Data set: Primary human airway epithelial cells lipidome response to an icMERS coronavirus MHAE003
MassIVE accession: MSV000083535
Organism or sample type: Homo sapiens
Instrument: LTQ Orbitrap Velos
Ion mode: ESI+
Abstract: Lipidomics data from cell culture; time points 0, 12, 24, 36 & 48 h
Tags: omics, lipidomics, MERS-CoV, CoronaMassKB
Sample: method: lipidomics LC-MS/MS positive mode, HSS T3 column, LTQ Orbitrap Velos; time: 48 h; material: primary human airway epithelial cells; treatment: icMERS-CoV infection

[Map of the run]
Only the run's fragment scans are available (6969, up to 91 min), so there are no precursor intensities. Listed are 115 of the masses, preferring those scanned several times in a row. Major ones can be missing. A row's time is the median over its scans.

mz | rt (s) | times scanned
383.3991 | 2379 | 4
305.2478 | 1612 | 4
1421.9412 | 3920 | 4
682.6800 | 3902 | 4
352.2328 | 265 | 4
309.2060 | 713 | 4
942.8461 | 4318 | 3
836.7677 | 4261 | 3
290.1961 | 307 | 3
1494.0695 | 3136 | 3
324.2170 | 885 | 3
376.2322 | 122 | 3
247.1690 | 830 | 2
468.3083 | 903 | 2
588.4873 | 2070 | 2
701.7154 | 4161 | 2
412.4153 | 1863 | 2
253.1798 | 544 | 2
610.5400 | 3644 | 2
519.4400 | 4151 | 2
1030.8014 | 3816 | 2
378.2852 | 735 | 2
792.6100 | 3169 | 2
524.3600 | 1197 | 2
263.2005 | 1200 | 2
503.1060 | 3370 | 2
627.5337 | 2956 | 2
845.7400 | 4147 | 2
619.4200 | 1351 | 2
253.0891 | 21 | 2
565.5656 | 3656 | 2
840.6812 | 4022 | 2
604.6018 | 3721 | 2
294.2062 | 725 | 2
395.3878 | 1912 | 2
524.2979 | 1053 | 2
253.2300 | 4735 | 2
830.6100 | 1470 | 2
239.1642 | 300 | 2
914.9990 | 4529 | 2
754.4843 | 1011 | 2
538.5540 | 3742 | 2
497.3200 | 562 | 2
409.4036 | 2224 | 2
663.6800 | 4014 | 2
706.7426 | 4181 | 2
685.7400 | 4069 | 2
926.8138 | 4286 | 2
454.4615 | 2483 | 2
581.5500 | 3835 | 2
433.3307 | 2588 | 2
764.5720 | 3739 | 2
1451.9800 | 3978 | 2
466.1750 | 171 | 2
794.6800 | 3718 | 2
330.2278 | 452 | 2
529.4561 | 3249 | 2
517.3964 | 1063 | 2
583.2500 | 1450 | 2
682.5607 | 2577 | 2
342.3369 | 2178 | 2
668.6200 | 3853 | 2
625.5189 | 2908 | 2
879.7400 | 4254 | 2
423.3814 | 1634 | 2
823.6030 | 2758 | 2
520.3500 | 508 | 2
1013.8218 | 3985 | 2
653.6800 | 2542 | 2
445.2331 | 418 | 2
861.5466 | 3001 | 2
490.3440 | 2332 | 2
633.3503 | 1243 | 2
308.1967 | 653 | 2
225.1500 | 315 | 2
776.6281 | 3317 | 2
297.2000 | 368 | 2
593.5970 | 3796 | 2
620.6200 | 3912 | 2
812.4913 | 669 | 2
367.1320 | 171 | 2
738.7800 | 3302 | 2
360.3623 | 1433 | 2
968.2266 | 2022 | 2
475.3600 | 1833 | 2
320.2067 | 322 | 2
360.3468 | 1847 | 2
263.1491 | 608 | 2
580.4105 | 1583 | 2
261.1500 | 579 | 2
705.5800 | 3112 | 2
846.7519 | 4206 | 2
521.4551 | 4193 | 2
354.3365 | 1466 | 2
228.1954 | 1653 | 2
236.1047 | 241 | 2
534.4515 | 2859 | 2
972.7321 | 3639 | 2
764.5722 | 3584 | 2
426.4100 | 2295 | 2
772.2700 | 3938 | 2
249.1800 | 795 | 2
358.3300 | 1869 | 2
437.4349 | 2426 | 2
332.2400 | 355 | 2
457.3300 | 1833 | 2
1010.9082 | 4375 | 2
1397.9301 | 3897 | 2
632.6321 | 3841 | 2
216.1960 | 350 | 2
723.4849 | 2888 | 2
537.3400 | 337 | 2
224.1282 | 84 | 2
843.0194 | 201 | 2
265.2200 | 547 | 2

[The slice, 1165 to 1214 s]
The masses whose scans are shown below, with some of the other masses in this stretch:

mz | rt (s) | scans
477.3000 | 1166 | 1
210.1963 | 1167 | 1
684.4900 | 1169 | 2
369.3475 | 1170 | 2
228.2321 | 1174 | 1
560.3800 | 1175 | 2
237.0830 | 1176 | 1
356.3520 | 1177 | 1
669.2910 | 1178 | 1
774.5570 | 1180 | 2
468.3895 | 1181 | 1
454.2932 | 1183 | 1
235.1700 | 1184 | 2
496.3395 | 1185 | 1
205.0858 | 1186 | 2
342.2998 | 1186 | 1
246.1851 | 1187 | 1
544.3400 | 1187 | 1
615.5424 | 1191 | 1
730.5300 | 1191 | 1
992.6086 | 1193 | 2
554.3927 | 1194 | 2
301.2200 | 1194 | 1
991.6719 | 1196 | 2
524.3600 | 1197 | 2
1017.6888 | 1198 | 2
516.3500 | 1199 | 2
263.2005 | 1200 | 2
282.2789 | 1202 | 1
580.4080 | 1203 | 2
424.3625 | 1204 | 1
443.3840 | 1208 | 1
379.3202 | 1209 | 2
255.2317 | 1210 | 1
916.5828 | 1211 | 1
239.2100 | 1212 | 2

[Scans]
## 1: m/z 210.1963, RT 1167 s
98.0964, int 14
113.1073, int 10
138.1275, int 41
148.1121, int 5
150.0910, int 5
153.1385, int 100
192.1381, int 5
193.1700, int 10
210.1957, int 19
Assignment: Likely formula C12H23N3 ([M+H]+, ion C12H24N3+). Confidence 0.85.
Peak assignments: 210.1957 C12H24N3+ precursor; 193.1700 C12H21N2+ (loss of NH3); 153.1385 C9H17N2+ (loss of C3H7N); 138.1275 C9H16N+ (loss of C3H8N2); 113.1073 C6H13N2+ (loss of C6H11N); 98.0964 C6H12N+

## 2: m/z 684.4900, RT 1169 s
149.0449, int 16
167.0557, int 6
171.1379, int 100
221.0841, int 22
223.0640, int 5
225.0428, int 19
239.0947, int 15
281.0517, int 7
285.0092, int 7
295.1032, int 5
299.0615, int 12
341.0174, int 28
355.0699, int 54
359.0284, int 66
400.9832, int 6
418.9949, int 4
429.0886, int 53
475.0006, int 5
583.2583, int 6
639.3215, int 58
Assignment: Likely siloxane background ion. Confidence 0.95.

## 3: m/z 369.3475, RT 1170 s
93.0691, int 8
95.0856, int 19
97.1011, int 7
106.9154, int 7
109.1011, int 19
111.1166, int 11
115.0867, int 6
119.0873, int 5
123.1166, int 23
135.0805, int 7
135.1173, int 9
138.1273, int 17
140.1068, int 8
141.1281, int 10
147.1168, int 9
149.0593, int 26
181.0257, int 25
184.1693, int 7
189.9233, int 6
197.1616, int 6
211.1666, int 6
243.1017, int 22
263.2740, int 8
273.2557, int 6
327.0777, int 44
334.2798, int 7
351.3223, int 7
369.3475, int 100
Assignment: Ion formula probably C22H45N2O2+. Another ion of the same compound would help confirm this.

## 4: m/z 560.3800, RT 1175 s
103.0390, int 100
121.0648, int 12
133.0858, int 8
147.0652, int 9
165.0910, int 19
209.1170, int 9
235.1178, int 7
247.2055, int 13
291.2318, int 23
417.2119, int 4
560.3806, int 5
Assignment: Tentatively CCCCCCCCCc1ccc(OCCOCCOCCOCCOCCOCCOCC(=O)O)cc1 or a related isomer (C29H50O9, [M+NH4]+). Confidence 0.50.
Peak assignments: 560.3806 C29H54NO9+ precursor; 417.2119 C20H33O9+; 291.2318 C19H31O2+; 247.2055 C17H27O+; 235.1178 C10H19O6+; 209.1170 C12H17O3+; 165.0910 C10H13O2+; 147.0652 C6H11O4+; 133.0858 C6H13O3+; 121.0648 C8H9O+; 103.0390 C4H7O3+
Chance of each structure for C29H50O9 [M+NH4]+: CCCCCCCCCc1ccc(OCCOCCOCCOCCOCCOCCOCC(=O)O)cc1, p=0.20; CCC(C)CCC(CC)c1ccc(OCCOCCOCCOCCOCCOCCOCC(=O)O)cc1, p=0.06; not listed, p=0.74

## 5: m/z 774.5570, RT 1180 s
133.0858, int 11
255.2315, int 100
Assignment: Tentatively CCCCCCCCCCCCCC(=O)OCCOCCOCCOCCOCCOCCOCCOCCOCCOCCOCCOCCO or a related isomer (C38H76O14, [M+NH4]+). Confidence 0.51.
Peak assignments: 255.2315 C16H31O2+; 133.0858 C6H13O3+

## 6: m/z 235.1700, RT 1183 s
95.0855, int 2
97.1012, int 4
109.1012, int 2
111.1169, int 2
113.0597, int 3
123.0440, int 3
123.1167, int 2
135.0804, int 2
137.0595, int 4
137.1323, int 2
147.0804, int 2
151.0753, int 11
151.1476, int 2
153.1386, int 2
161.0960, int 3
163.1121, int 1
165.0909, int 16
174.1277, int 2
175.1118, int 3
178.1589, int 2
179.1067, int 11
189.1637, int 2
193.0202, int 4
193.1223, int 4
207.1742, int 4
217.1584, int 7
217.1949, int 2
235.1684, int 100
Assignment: Likely formula C15H22O2 ([M+H]+, ion C15H23O2+). Confidence 0.92.
Peak assignments: 235.1684 C15H23O2+ precursor; 217.1584 C15H21O+ (loss of H2O); 207.1742 C14H23O+ (loss of CO); 193.1223 C12H17O2+ (loss of C3H6); 189.1637 C14H21+ (loss of CH2O2); 179.1067 C11H15O2+ (loss of C4H8); 175.1118 C12H15O+ (loss of C3H8O); 165.0909 C10H13O2+ (loss of C5H10); 163.1121 C11H15O+ (loss of C4H8O); 161.0960 C11H13O+ (loss of C4H10O); 151.1476 C11H19+ (loss of C4H4O2); 151.0753 C9H11O2+ (loss of C6H12); 147.0804 C10H11O+ (loss of C5H12O); 137.1323 C10H17+ (loss of C5H6O2); 137.0595 C8H9O2+ (loss of C7H14); 135.0804 C9H11O+; 123.1167 C9H15+; 123.0440 C7H7O2+; 113.0597 C6H9O2+; 111.1169 C8H15+; 109.1012 C8H13+; 97.1012 C7H13+; 95.0855 C7H11+

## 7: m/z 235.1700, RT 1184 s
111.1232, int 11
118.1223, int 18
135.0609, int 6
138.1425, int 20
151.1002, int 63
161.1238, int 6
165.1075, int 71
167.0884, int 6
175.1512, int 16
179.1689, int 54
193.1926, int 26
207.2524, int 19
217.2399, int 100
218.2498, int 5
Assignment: The ion is C15H23O2+. A better scan would help confirm this. Much of the strong signal is not assigned to this ion.

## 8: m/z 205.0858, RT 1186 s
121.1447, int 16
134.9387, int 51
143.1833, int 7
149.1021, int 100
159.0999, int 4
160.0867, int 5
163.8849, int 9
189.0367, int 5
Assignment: The ion is C12H13O3+. A better scan would help confirm this. Much of the strong signal is not assigned to this ion.

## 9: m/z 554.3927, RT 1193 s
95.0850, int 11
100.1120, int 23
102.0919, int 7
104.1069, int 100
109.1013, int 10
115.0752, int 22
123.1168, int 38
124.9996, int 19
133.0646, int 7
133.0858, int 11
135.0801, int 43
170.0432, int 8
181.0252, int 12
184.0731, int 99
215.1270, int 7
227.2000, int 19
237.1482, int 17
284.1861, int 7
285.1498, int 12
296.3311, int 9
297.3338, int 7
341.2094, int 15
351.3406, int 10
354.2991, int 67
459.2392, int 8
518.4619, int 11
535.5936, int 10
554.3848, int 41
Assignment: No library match. No formula scored well. Small ions: 123.1168 C9H15+, 109.1013 C8H13+, 104.1069 C5H14NO+, 102.0919 C5H12NO+, 100.1120 C6H14N+, 95.0850 C7H11+. Often a marker: 104.1069 (choline); isomers are possible.

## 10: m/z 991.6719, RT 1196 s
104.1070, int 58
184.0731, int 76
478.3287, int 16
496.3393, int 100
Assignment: The ion is C48H101N2O14P2+. Confidence 0.99. Likely class: Glycerophospholipids.
Peak assignments: 478.3287 C24H49NO6P+; 184.0731 C5H15NO4P+; 104.1070 C5H14NO+

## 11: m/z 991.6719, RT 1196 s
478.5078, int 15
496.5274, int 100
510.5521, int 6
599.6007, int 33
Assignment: The ion is C48H101N2O14P2+. A better scan would help confirm this. Much of the strong signal is not assigned to this ion.

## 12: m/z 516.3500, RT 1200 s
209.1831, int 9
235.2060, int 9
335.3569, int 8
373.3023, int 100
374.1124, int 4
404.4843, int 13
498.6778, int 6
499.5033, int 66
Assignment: The ion is C27H50NO8+. A better scan would help confirm this.

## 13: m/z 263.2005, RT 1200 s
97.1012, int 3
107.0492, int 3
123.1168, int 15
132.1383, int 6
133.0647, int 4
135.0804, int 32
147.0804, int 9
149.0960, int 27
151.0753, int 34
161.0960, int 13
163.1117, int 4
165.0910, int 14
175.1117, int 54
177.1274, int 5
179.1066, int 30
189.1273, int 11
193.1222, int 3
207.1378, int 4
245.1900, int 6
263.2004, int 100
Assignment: The ion is C17H27O2+. Confidence 0.99.
Peak assignments: 263.2004 C17H27O2+ precursor; 245.1900 C17H25O+ (loss of H2O); 207.1378 C13H19O2+ (loss of C4H8); 193.1222 C12H17O2+ (loss of C5H10); 189.1273 C13H17O+ (loss of C4H10O); 179.1066 C11H15O2+ (loss of C6H12); 177.1274 C12H17O+ (loss of C5H10O); 175.1117 C12H15O+ (loss of C5H12O); 165.0910 C10H13O2+ (loss of C7H14); 163.1117 C11H15O+; 161.0960 C11H13O+; 151.0753 C9H11O2+; 149.0960 C10H13O+; 147.0804 C10H11O+; 135.0804 C9H11O+; 133.0647 C9H9O+; 123.1168 C9H15+; 107.0492 C7H7O+; 97.1012 C7H13+

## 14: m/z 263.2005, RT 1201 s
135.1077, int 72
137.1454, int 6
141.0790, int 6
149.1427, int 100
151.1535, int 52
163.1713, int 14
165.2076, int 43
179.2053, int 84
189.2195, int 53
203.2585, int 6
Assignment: The ion is C17H27O2+. A better scan would help confirm this. Much of the strong signal is not assigned to this ion.

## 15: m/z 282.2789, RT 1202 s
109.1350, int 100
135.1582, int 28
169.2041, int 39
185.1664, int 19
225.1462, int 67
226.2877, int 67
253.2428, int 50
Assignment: The ion is C18H36NO+. Much of the strong signal is not assigned to this ion.

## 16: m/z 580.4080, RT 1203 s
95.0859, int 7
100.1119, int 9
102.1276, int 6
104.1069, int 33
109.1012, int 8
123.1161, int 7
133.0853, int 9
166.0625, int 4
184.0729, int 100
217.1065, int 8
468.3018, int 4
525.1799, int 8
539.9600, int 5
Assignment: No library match. No formula scored well. Small ions: 123.1161 C9H15+, 109.1012 C8H13+, 104.1069 C5H14NO+, 102.1276 C6H16N+, 100.1119 C6H14N+, 95.0859 C7H11+. Often a marker: 104.1069 (choline); isomers are possible.

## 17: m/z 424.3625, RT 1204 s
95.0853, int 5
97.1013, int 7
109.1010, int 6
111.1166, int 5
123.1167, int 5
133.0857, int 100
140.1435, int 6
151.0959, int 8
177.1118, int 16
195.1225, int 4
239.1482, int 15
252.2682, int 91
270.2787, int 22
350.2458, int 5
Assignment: Likely Laureth-5, CCCCCCCCCCCCOCCOCCOCCOCCOCCO or a close isomer (C22H46O6, [M+NH4]+). Confidence 0.74. Likely class: Organooxygen compounds.
Peak assignments: 239.1482 C10H23O6+; 195.1225 C8H19O5+; 151.0959 C6H15O4+; 123.1167 C9H15+; 111.1166 C8H15+; 109.1010 C8H13+; 97.1013 C7H13+; 95.0853 C7H11+

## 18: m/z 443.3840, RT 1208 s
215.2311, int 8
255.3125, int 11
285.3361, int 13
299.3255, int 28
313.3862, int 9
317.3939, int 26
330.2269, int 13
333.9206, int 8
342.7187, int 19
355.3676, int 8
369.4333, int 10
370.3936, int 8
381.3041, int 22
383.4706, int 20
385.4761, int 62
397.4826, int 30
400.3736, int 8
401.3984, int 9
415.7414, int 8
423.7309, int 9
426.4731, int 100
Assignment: Ion formula probably C25H51N2O4+. Another ion of the same compound would help confirm this. Much of the strong signal is not assigned to this ion.

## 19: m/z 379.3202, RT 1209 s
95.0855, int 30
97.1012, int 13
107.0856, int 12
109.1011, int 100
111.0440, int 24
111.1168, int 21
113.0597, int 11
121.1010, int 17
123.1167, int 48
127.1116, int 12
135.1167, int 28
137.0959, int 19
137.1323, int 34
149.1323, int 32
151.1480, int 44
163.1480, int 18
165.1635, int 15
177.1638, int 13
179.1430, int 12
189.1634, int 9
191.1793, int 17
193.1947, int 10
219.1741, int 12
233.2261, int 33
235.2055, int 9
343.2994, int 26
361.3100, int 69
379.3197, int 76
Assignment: The ion is C24H43O3+. Confidence 0.98.
Peak assignments: 379.3197 C24H43O3+ precursor; 361.3100 C24H41O2+ (loss of H2O); 343.2994 C24H39O+ (loss of 2 H2O); 235.2055 C16H27O+; 233.2261 C17H29+; 219.1741 C15H23O+; 193.1947 C14H25+; 191.1793 C14H23+; 189.1634 C14H21+; 179.1430 C12H19O+; 177.1638 C13H21+; 165.1635 C12H21+; 163.1480 C12H19+; 151.1480 C11H19+; 149.1323 C11H17+; 137.1323 C10H17+; 137.0959 C9H13O+; 135.1167 C10H15+; 127.1116 C8H15O+; 123.1167 C9H15+; 121.1010 C9H13+; 113.0597 C6H9O2+; 111.1168 C8H15+; 111.0440 C6H7O2+; 109.1011 C8H13+; 107.0856 C8H11+; 97.1012 C7H13+; 95.0855 C7H11+

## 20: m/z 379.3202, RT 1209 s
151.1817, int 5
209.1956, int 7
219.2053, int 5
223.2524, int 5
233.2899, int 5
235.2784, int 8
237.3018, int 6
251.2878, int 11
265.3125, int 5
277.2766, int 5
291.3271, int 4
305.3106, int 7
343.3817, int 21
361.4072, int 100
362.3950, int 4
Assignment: The ion is C24H43O3+. A better scan would help confirm this. Much of the strong signal is not assigned to this ion.

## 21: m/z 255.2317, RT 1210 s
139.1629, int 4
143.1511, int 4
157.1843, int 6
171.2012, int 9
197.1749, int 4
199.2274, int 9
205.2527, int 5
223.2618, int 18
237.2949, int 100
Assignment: Ion formula probably C16H31O2+. Much of the strong signal is not assigned to this ion.

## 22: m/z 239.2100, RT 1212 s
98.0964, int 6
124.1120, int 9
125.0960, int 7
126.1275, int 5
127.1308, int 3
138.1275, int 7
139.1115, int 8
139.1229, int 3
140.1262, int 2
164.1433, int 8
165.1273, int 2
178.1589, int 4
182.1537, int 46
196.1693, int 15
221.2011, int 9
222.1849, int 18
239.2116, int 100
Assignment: Likely formula C14H26N2O ([M+H]+, ion C14H27N2O+). Confidence 0.71.
Peak assignments: 239.2116 C14H27N2O+ precursor; 222.1849 C14H24NO+ (loss of NH3); 221.2011 C14H25N2+ (loss of H2O); 196.1693 C12H22NO+ (loss of C2H5N); 182.1537 C11H20NO+ (loss of C3H7N); 178.1589 C12H20N+ (loss of C2H7NO); 165.1273 C11H17O+ (loss of C3H10N2); 164.1433 C11H18N+ (loss of C3H9NO); 139.1229 C8H15N2+; 139.1115 C9H15O+; 138.1275 C9H16N+; 126.1275 C8H16N+; 125.0960 C8H13O+; 124.1120 C8H14N+; 98.0964 C6H12N+

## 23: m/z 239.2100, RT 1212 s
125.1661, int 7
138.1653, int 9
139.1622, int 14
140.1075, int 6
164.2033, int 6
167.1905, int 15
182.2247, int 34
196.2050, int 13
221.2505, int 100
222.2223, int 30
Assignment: The ion is C14H27N2O+. A better scan would help confirm this. Much of the strong signal is not assigned to this ion.

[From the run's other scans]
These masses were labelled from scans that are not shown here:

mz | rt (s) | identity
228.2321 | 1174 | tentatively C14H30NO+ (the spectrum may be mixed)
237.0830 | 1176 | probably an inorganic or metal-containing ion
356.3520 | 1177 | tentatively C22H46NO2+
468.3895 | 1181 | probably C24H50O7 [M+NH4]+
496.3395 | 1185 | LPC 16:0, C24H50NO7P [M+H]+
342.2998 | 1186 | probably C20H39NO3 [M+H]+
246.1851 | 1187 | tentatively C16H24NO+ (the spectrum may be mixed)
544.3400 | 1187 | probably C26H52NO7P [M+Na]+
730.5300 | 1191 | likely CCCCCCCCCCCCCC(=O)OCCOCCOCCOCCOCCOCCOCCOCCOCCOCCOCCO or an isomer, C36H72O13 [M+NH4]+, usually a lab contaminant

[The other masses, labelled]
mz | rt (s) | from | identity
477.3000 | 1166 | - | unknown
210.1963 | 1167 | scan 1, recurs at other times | probably C12H23N3 [M+H]+ (perhaps background, or a peak's tail)
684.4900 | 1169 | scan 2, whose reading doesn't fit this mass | unknown
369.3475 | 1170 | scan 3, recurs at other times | tentatively C22H45N2O2+ (perhaps background, or a peak's tail)
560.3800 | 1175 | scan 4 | tentatively CCCCCCCCCc1ccc(OCCOCCOCCOCCOCCOCCOCC(=O)O)cc1 or an isomer, C29H50O9 [M+NH4]+, usually a lab contaminant
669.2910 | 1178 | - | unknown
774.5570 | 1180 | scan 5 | tentatively CCCCCCCCCCCCCC(=O)OCCOCCOCCOCCOCCOCCOCCOCCOCCOCCOCCOCCO or an isomer, C38H76O14 [M+NH4]+, usually a lab contaminant
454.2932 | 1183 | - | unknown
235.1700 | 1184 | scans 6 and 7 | probably C15H22O2 [M+H]+
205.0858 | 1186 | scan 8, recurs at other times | probably C12H13O3+ (the spectrum may be mixed) (perhaps background, or a peak's tail)
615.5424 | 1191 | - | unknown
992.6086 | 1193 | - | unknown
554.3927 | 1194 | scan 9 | unknown
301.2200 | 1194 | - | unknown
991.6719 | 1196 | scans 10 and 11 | C48H101N2O14P2+
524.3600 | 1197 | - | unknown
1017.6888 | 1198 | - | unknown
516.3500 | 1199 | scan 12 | probably C27H50NO8+
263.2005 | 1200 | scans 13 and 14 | C17H27O2+
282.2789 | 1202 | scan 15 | probably C18H36NO+ (the spectrum may be mixed)
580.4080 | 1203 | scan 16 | unknown
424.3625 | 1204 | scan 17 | likely Laureth-5 or an isomer, C22H46O6 [M+NH4]+, usually a lab contaminant
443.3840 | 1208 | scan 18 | tentatively C25H51N2O4+ (the spectrum may be mixed)
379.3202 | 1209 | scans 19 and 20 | C24H43O3+
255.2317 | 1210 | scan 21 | tentatively C16H31O2+ (the spectrum may be mixed)
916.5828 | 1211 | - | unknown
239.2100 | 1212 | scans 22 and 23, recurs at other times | probably C14H26N2O [M+H]+ (perhaps background, or a peak's tail)